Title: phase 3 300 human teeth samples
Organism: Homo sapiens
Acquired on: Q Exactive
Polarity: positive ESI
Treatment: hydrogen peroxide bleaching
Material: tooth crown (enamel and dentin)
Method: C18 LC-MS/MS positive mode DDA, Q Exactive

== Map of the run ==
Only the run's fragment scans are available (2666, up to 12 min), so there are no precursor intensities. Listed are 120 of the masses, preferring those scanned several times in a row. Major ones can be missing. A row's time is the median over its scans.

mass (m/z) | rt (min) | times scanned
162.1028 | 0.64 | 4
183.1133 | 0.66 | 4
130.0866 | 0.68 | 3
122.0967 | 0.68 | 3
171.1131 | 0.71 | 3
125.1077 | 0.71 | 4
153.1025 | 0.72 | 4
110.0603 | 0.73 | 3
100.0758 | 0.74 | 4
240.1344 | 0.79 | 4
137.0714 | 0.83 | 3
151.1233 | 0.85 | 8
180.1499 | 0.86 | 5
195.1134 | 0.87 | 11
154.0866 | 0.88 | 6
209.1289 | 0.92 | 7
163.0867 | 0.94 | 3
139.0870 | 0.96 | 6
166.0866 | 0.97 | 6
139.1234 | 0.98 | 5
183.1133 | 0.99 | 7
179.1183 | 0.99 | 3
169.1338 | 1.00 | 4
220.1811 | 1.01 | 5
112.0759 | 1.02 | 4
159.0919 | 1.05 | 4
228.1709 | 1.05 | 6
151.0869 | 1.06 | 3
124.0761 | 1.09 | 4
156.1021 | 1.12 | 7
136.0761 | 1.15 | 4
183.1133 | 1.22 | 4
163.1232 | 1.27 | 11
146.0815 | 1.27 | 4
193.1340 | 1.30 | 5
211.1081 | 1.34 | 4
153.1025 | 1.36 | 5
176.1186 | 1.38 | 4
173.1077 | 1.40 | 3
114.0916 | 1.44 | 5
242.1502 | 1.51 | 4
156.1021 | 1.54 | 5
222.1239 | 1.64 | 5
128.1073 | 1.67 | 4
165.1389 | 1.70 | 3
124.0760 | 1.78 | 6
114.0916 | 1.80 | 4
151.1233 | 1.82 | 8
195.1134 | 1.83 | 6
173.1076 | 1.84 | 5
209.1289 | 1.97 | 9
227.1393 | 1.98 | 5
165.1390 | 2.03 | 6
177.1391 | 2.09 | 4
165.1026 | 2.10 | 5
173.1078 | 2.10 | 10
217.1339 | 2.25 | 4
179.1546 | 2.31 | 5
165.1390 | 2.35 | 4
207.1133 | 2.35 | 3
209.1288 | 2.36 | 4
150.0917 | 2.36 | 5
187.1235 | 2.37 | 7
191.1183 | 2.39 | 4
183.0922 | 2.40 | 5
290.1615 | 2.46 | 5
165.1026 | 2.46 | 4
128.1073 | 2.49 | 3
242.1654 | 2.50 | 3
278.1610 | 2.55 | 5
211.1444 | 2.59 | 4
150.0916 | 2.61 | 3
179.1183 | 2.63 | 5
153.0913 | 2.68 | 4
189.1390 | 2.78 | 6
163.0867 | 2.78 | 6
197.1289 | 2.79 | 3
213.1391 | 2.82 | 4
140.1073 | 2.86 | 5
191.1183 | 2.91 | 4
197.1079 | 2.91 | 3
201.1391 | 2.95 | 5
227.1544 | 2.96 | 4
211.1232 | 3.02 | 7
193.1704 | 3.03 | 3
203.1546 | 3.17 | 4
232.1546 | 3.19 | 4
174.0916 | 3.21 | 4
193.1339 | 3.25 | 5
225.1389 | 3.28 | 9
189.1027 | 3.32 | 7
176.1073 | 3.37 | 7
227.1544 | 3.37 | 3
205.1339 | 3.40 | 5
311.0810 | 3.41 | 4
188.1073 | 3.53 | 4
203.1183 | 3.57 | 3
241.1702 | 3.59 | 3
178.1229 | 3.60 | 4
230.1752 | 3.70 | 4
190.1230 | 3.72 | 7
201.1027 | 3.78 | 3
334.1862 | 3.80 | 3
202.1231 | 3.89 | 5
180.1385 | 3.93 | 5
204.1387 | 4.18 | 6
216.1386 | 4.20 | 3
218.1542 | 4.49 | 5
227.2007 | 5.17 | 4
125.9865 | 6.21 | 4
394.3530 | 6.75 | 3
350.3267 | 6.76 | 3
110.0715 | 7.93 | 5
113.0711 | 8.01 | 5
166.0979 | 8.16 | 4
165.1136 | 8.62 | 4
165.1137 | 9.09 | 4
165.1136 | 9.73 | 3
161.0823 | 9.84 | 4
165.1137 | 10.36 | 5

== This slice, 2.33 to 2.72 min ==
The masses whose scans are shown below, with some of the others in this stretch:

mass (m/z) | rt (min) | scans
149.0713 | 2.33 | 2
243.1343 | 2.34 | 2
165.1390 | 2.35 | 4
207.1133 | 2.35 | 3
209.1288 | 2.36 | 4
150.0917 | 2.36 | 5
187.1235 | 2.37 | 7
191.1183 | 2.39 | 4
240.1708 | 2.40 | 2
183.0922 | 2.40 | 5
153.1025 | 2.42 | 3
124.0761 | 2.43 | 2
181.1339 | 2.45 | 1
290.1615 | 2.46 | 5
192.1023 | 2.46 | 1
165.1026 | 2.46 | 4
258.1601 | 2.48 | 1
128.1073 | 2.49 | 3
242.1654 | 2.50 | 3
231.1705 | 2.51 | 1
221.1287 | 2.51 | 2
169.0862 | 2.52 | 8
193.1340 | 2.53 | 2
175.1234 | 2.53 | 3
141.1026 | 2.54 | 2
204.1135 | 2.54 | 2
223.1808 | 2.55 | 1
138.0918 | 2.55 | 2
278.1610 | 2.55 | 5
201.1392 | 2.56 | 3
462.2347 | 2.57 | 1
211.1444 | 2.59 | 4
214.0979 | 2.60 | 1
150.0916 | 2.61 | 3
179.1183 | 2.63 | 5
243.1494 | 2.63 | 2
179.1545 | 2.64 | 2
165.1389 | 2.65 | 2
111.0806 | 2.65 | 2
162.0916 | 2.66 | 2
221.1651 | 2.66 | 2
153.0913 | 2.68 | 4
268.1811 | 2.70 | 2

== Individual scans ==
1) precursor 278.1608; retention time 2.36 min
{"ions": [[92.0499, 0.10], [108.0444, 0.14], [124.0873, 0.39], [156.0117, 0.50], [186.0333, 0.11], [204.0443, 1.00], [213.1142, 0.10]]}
The ion is C12H24NO6+. This scan alone may not settle the call. Some main peaks are unassigned, so the spectrum may be mixed.

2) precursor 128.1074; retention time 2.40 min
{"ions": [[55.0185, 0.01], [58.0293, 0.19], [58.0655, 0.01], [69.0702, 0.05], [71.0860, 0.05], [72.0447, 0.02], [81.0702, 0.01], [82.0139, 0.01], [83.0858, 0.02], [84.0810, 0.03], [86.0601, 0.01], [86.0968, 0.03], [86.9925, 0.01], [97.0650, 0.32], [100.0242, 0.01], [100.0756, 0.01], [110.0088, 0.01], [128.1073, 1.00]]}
The ion is C7H14NO+.
Annotated peaks:
- m/z 128.1073 C7H14NO+ precursor
- m/z 97.0650 C6H9O+
- m/z 86.0968 C5H12N+
- m/z 84.0810 C5H10N+
- m/z 83.0858 C6H11+
- m/z 81.0702 C6H9+
- m/z 72.0447 C3H6NO+
- m/z 71.0860 C5H11+
- m/z 69.0702 C5H9+
- m/z 58.0293 C2H4NO+

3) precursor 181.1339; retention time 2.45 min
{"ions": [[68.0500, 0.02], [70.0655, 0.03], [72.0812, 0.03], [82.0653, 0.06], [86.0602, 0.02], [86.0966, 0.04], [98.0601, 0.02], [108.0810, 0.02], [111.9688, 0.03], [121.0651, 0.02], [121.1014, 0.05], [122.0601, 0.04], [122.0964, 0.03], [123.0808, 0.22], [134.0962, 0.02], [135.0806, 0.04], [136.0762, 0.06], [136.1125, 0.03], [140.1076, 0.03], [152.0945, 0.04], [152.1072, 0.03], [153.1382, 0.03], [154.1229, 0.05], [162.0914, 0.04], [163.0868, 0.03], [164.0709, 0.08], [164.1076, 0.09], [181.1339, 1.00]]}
The ion is C10H17N2O+.
Annotated peaks:
- m/z 181.1339 C10H17N2O+ precursor
- m/z 164.1076 C10H14NO+
- m/z 154.1229 C9H16NO+
- m/z 153.1382 C9H17N2+
- m/z 152.1072 C9H14NO+
- m/z 152.0945 C8H12N2O+•
- m/z 140.1076 C8H14NO+
- m/z 136.1125 C9H14N+
- m/z 136.0762 C8H10NO+
- m/z 135.0806 C9H11O+
- m/z 134.0962 C9H12N+
- m/z 123.0808 C8H11O+
- m/z 122.0964 C8H12N+
- m/z 122.0601 C7H8NO+
- m/z 121.1014 C9H13+
- m/z 121.0651 C8H9O+
- m/z 108.0810 C7H10N+
- m/z 98.0601 C5H8NO+
- m/z 86.0966 C5H12N+
- m/z 86.0602 C4H8NO+
- m/z 82.0653 C5H8N+
- m/z 72.0812 C4H10N+
- m/z 70.0655 C4H8N+
- m/z 68.0500 C4H6N+

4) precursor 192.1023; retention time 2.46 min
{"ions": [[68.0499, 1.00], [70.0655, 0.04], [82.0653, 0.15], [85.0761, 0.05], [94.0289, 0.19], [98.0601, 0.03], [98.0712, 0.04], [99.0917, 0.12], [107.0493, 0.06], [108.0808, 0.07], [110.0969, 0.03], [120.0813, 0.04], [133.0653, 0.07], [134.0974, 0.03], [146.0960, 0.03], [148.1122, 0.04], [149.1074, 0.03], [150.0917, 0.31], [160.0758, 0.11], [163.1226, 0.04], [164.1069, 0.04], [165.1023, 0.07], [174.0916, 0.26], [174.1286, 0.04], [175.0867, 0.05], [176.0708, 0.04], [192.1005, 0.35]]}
The ion is C11H14NO2+.
Annotated peaks:
- m/z 192.1005 C11H14NO2+ precursor
- m/z 174.0916 C11H12NO+
- m/z 160.0758 C10H10NO+
- m/z 150.0917 C9H12NO+
- m/z 148.1122 C10H14N+
- m/z 133.0653 C9H9O+
- m/z 120.0813 C8H10N+
- m/z 108.0808 C7H10N+
- m/z 107.0493 C7H7O+
- m/z 94.0289 C5H4NO+
- m/z 82.0653 C5H8N+
- m/z 68.0499 C4H6N+

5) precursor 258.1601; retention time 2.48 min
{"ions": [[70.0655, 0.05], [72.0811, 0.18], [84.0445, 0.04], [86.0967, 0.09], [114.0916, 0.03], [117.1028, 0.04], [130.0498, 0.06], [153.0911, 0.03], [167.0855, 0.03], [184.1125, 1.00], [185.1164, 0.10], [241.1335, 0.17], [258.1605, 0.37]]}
Ion formula probably C15H20N3O+.
Annotated peaks:
- m/z 258.1605 C15H20N3O+ precursor
- m/z 241.1335 C15H17N2O+
- m/z 184.1125 C13H14N+
- m/z 86.0967 C5H12N+
- m/z 84.0445 C4H6NO+
- m/z 72.0811 C4H10N+
- m/z 70.0655 C4H8N+

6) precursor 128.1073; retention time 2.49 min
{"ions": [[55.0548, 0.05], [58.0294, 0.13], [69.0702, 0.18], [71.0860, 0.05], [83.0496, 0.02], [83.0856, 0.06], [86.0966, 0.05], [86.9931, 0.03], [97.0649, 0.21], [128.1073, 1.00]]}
The ion is C7H14NO+.
Annotated peaks:
- m/z 128.1073 C7H14NO+ precursor
- m/z 97.0649 C6H9O+
- m/z 86.0966 C5H12N+
- m/z 83.0856 C6H11+
- m/z 83.0496 C5H7O+
- m/z 71.0860 C5H11+
- m/z 69.0702 C5H9+
- m/z 58.0294 C2H4NO+
- m/z 55.0548 C4H7+

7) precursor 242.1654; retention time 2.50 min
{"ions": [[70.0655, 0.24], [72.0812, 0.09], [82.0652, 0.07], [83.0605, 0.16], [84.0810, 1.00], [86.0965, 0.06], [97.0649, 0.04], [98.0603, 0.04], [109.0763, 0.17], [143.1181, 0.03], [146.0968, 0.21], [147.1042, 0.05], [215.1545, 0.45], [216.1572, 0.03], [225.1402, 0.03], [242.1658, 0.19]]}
Ion formula probably C15H20N3+.
Annotated peaks:
- m/z 242.1658 C15H20N3+ precursor
- m/z 215.1545 C14H19N2+
- m/z 146.0968 C10H12N+
- m/z 109.0763 C6H9N2+
- m/z 86.0965 C5H12N+
- m/z 84.0810 C5H10N+
- m/z 83.0605 C4H7N2+
- m/z 82.0652 C5H8N+
- m/z 72.0812 C4H10N+
- m/z 70.0655 C4H8N+

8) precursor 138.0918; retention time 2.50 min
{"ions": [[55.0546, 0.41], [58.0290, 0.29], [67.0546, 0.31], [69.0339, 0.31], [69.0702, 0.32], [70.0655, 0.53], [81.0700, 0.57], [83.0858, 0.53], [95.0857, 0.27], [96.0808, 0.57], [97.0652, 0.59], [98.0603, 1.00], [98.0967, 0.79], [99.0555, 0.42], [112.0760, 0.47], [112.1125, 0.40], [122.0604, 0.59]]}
The ion is C8H12NO+.
Annotated peaks:
- m/z 122.0604 C7H8NO+
- m/z 112.0760 C6H10NO+
- m/z 98.0603 C5H8NO+
- m/z 97.0652 C6H9O+
- m/z 96.0808 C6H10N+
- m/z 95.0857 C7H11+
- m/z 83.0858 C6H11+
- m/z 81.0700 C6H9+
- m/z 70.0655 C4H8N+
- m/z 69.0702 C5H9+
- m/z 69.0339 C4H5O+
- m/z 67.0546 C5H7+
- m/z 58.0290 C2H4NO+
- m/z 55.0546 C4H7+

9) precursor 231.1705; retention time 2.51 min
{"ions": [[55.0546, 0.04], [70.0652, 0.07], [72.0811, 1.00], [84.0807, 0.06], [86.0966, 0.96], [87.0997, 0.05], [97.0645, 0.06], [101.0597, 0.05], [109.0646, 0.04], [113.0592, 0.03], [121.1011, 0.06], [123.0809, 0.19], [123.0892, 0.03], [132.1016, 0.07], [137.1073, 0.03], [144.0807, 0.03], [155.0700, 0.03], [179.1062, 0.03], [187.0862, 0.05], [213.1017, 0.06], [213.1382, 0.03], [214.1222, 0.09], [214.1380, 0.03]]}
Level 3: C11H22N2O3 | [M+H]+ | ValylIsoleucine or isomer | CCC(C)C(NC(=O)C(N)C(C)C)C(=O)O.
Annotated peaks:
- m/z 132.1016 C6H14NO2+
- m/z 86.0966 C5H12N+
- m/z 84.0807 C5H10N+
- m/z 72.0811 C4H10N+
- m/z 70.0652 C4H8N+
- m/z 55.0546 C4H7+

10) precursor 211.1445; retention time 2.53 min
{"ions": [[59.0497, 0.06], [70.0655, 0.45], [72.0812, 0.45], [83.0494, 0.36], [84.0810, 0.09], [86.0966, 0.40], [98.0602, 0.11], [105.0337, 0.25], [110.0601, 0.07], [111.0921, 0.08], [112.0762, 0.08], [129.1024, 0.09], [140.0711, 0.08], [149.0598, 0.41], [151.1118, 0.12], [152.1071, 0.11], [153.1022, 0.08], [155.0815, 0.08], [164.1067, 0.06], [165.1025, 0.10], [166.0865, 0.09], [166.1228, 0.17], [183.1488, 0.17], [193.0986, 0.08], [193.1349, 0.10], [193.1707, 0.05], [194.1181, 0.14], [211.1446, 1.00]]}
Likely formula C11H18N2O2 ([M+H]+, ion C11H19N2O2+).
Annotated peaks:
- m/z 211.1446 C11H19N2O2+ precursor
- m/z 194.1181 C11H16NO2+
- m/z 193.1349 C11H17N2O+
- m/z 183.1488 C10H19N2O+
- m/z 166.1228 C10H16NO+
- m/z 166.0865 C9H12NO2+
- m/z 165.1025 C9H13N2O+
- m/z 164.1067 C10H14NO+
- m/z 155.0815 C7H11N2O2+
- m/z 153.1022 C8H13N2O+
- m/z 152.1071 C9H14NO+
- m/z 151.1118 C10H15O+
- m/z 140.0711 C7H10NO2+
- m/z 129.1024 C6H13N2O+
- m/z 112.0762 C6H10NO+
- m/z 111.0921 C6H11N2+
- m/z 110.0601 C6H8NO+
- m/z 105.0337 C7H5O+
- m/z 98.0602 C5H8NO+
- m/z 86.0966 C5H12N+
- m/z 84.0810 C5H10N+
- m/z 83.0494 C5H7O+
- m/z 72.0812 C4H10N+
- m/z 70.0655 C4H8N+
- m/z 59.0497 C3H7O+

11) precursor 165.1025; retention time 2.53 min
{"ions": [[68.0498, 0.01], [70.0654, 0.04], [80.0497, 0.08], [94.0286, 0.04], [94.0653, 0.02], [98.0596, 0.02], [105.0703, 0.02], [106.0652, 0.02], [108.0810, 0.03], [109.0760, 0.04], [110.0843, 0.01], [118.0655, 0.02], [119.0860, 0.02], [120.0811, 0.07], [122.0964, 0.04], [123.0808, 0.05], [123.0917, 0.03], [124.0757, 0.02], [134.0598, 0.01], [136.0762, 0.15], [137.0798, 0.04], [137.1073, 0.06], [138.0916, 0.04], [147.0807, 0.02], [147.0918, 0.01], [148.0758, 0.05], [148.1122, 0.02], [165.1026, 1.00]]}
The ion is C9H13N2O+.
Annotated peaks:
- m/z 165.1026 C9H13N2O+ precursor
- m/z 148.0758 C9H10NO+
- m/z 147.0918 C9H11N2+
- m/z 138.0916 C8H12NO+
- m/z 137.1073 C8H13N2+
- m/z 136.0762 C8H10NO+
- m/z 134.0598 C8H8NO+
- m/z 124.0757 C7H10NO+
- m/z 123.0917 C7H11N2+
- m/z 123.0808 C8H11O+
- m/z 122.0964 C8H12N+
- m/z 120.0811 C8H10N+
- m/z 118.0655 C8H8N+
- m/z 109.0760 C6H9N2+
- m/z 108.0810 C7H10N+
- m/z 106.0652 C7H8N+
- m/z 105.0703 C8H9+
- m/z 98.0596 C5H8NO+
- m/z 94.0653 C6H8N+
- m/z 94.0286 C5H4NO+
- m/z 80.0497 C5H6N+
- m/z 70.0654 C4H8N+
- m/z 68.0498 C4H6N+

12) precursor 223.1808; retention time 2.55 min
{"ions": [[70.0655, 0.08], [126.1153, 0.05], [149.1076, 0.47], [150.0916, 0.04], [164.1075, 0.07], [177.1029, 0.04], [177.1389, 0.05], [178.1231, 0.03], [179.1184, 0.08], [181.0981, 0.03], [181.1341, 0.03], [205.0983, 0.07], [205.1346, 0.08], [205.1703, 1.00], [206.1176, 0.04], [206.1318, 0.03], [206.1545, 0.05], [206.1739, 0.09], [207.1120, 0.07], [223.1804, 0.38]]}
Likely formula C13H22N2O ([M+H]+, ion C13H23N2O+).
Annotated peaks:
- m/z 223.1804 C13H23N2O+ precursor
- m/z 206.1545 C13H20NO+
- m/z 205.1703 C13H21N2+
- m/z 179.1184 C10H15N2O+
- m/z 177.1389 C11H17N2+
- m/z 164.1075 C10H14NO+
- m/z 149.1076 C9H13N2+
- m/z 70.0655 C4H8N+

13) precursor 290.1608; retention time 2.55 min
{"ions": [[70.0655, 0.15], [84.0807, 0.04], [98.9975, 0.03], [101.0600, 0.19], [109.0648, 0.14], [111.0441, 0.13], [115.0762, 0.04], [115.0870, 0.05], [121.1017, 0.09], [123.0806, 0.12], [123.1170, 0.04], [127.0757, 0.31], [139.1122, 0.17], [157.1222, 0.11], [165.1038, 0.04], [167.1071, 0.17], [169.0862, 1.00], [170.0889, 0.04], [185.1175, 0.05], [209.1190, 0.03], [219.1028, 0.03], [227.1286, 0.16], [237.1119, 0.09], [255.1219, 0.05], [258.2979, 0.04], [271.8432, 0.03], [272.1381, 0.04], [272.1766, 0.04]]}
Likely formula C13H20O6 ([M+NH4]+, ion C13H24NO6+).
Annotated peaks:
- m/z 237.1119 C13H17O4+
- m/z 227.1286 C12H19O4+
- m/z 185.1175 C10H17O3+
- m/z 169.0862 C9H13O3+
- m/z 167.1071 C10H15O2+
- m/z 157.1222 C9H17O2+
- m/z 139.1122 C9H15O+
- m/z 127.0757 C7H11O2+
- m/z 123.1170 C9H15+
- m/z 123.0806 C8H11O+
- m/z 121.1017 C9H13+
- m/z 111.0441 C6H7O2+
- m/z 109.0648 C7H9O+
- m/z 101.0600 C5H9O2+
Possible structures for C13H20O6 [M+NH4]+ (probability):
- 6,8-dioxotridecanedioic acid, O=C(O)CCCCC(=O)CC(=O)CCCCC(=O)O, p=0.05
- CCC1CC(=O)OC(C)CC(=O)OC(C)CC(=O)O1, p=0.03
- CC(C)(CC(=O)CC(=O)CC(C)(C)C(=O)O)C(=O)O (in silico), p=0.03
- not listed, p=0.89

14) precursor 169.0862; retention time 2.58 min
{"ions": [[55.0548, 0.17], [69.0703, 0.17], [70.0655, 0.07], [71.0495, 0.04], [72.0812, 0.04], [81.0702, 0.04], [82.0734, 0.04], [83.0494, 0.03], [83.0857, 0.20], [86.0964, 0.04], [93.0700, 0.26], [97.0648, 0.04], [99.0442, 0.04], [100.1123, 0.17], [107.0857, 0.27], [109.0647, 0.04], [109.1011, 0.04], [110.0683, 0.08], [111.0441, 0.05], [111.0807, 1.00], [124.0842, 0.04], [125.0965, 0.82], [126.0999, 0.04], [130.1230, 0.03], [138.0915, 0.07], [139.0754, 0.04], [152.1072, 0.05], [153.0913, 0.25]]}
The ion is C9H13O3+.
Annotated peaks:
- m/z 139.0754 C8H11O2+
- m/z 125.0965 C8H13O+
- m/z 111.0807 C7H11O+
- m/z 111.0441 C6H7O2+
- m/z 109.0647 C7H9O+
- m/z 107.0857 C8H11+
- m/z 97.0648 C6H9O+
- m/z 93.0700 C7H9+
- m/z 83.0857 C6H11+
- m/z 69.0703 C5H9+
- m/z 55.0548 C4H7+

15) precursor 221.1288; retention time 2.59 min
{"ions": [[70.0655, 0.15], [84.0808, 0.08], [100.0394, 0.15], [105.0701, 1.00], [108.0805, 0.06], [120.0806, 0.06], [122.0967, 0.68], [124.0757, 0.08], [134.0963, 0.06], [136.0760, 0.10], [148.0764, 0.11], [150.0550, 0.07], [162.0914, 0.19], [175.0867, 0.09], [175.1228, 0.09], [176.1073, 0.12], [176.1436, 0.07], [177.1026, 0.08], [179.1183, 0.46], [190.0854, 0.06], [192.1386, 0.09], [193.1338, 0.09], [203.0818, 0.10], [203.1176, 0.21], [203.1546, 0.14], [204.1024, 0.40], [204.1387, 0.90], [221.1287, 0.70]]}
Likely formula C12H16N2O2 ([M+H]+, ion C12H17N2O2+).
Annotated peaks:
- m/z 221.1287 C12H17N2O2+ precursor
- m/z 204.1024 C12H14NO2+
- m/z 203.1176 C12H15N2O+
- m/z 193.1338 C11H17N2O+
- m/z 179.1183 C10H15N2O+
- m/z 177.1026 C10H13N2O+
- m/z 176.1073 C11H14NO+
- m/z 175.1228 C11H15N2+
- m/z 175.0867 C10H11N2O+
- m/z 162.0914 C10H12NO+
- m/z 150.0550 C8H8NO2+
- m/z 148.0764 C9H10NO+
- m/z 136.0760 C8H10NO+
- m/z 134.0963 C9H12N+
- m/z 124.0757 C7H10NO+
- m/z 122.0967 C8H12N+
- m/z 120.0806 C8H10N+
- m/z 108.0805 C7H10N+
- m/z 105.0701 C8H9+
- m/z 100.0394 C4H6NO2+
- m/z 84.0808 C5H10N+
- m/z 70.0655 C4H8N+

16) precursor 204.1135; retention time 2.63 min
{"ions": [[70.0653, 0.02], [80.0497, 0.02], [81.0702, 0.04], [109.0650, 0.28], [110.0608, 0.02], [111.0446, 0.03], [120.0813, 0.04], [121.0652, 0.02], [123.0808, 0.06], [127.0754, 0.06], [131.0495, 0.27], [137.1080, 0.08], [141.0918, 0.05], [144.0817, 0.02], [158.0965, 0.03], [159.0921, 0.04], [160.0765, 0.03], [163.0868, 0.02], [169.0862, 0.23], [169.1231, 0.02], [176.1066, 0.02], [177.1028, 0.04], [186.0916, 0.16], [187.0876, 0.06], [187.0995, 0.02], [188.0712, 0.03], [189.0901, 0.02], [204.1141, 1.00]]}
The ion is C11H14N3O+.
Annotated peaks:
- m/z 204.1141 C11H14N3O+ precursor
- m/z 187.0876 C11H11N2O+
- m/z 177.1028 C10H13N2O+
- m/z 163.0868 C9H11N2O+
- m/z 160.0765 C10H10NO+
- m/z 159.0921 C10H11N2+
- m/z 144.0817 C10H10N+
- m/z 137.1080 C8H13N2+
- m/z 131.0495 C9H7O+
- m/z 123.0808 C8H11O+
- m/z 121.0652 C8H9O+
- m/z 120.0813 C8H10N+
- m/z 110.0608 C6H8NO+
- m/z 109.0650 C7H9O+
- m/z 81.0702 C6H9+
- m/z 80.0497 C5H6N+
- m/z 70.0653 C4H8N+

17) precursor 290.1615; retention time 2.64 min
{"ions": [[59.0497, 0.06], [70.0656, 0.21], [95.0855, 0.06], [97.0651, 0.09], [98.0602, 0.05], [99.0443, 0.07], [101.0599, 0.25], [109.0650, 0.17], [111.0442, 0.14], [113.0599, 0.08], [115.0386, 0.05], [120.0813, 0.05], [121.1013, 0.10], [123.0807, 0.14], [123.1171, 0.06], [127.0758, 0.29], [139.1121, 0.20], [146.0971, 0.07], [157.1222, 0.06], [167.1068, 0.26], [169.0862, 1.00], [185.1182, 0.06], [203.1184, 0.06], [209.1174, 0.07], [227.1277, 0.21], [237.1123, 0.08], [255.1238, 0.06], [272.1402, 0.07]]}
The ion is C13H24NO6+.
Annotated peaks:
- m/z 255.1238 C13H19O5+
- m/z 237.1123 C13H17O4+
- m/z 227.1277 C12H19O4+
- m/z 209.1174 C12H17O3+
- m/z 185.1182 C10H17O3+
- m/z 169.0862 C9H13O3+
- m/z 167.1068 C10H15O2+
- m/z 157.1222 C9H17O2+
- m/z 139.1121 C9H15O+
- m/z 127.0758 C7H11O2+
- m/z 123.1171 C9H15+
- m/z 123.0807 C8H11O+
- m/z 121.1013 C9H13+
- m/z 115.0386 C5H7O3+
- m/z 113.0599 C6H9O2+
- m/z 111.0442 C6H7O2+
- m/z 109.0650 C7H9O+
- m/z 101.0599 C5H9O2+
- m/z 99.0443 C5H7O2+
- m/z 97.0651 C6H9O+
- m/z 95.0855 C7H11+
- m/z 59.0497 C3H7O+

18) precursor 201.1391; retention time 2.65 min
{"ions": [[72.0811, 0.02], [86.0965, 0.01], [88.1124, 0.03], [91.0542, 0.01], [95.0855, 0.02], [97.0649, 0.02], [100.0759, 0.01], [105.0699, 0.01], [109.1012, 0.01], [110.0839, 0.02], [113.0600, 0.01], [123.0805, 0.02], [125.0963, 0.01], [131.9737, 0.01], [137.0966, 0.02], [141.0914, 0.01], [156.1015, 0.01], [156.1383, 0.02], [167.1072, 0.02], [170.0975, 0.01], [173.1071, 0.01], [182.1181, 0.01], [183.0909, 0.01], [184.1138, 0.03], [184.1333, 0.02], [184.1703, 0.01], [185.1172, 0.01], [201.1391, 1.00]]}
Ion formula probably C13H17N2+.

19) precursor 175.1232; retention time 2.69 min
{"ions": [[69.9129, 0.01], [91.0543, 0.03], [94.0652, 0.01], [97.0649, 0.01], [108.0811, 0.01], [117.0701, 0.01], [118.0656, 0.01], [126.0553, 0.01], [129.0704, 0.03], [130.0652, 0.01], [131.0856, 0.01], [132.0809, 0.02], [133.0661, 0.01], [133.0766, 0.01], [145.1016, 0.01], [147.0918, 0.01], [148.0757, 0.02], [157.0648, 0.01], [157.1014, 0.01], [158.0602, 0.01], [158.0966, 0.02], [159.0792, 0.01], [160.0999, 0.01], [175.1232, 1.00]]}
Likely formula C11H14N2 ([M+H]+, ion C11H15N2+).
Annotated peaks:
- m/z 175.1232 C11H15N2+ precursor
- m/z 160.0999 C10H12N2+•
- m/z 158.0966 C11H12N+
- m/z 147.0918 C9H11N2+
- m/z 133.0766 C8H9N2+
- m/z 132.0809 C9H10N+
- m/z 131.0856 C10H11+
- m/z 130.0652 C9H8N+
- m/z 129.0704 C10H9+
- m/z 118.0656 C8H8N+
- m/z 117.0701 C9H9+
- m/z 108.0811 C7H10N+
- m/z 94.0652 C6H8N+
- m/z 91.0543 C7H7+

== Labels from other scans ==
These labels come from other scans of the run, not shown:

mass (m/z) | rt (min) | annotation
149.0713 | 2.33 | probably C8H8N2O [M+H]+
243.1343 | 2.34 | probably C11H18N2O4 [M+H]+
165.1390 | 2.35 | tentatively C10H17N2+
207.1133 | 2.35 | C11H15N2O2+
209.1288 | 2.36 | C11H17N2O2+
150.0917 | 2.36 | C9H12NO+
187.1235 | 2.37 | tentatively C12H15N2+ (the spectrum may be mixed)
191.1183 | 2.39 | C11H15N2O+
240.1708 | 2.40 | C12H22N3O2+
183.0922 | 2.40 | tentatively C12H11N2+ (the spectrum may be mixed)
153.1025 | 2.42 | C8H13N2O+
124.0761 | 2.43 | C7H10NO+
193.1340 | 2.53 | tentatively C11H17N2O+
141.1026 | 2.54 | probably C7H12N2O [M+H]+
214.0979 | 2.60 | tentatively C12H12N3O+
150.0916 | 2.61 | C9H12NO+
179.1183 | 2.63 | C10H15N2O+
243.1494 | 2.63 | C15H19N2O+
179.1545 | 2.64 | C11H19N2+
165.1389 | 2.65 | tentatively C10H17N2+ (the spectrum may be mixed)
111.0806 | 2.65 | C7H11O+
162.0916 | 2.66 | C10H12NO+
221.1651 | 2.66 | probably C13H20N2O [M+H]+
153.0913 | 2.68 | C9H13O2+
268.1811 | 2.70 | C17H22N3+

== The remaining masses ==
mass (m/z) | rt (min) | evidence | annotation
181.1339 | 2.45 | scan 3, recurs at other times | C10H17N2O+ (perhaps background, or a peak's tail)
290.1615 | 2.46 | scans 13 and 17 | probably C13H20O6 [M+NH4]+
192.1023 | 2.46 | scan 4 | C11H14NO2+
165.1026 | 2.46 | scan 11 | C9H13N2O+
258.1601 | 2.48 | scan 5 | tentatively C15H20N3O+
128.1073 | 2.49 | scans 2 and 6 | C7H14NO+
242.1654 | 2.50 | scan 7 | tentatively C15H20N3+
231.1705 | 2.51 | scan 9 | tentatively ValylIsoleucine or an isomer, C11H22N2O3 [M+H]+
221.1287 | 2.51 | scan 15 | probably C12H16N2O2 [M+H]+
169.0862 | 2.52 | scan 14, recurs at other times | C9H13O3+ (perhaps background, or a peak's tail)
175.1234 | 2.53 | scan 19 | probably C11H14N2 [M+H]+
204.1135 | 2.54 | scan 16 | C11H14N3O+
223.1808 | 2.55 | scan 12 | probably C13H22N2O [M+H]+
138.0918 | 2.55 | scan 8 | C8H12NO+
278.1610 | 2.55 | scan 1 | probably C12H24NO6+ (the spectrum may be mixed)
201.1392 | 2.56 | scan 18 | tentatively C13H17N2+
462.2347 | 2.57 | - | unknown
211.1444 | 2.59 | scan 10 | probably C11H18N2O2 [M+H]+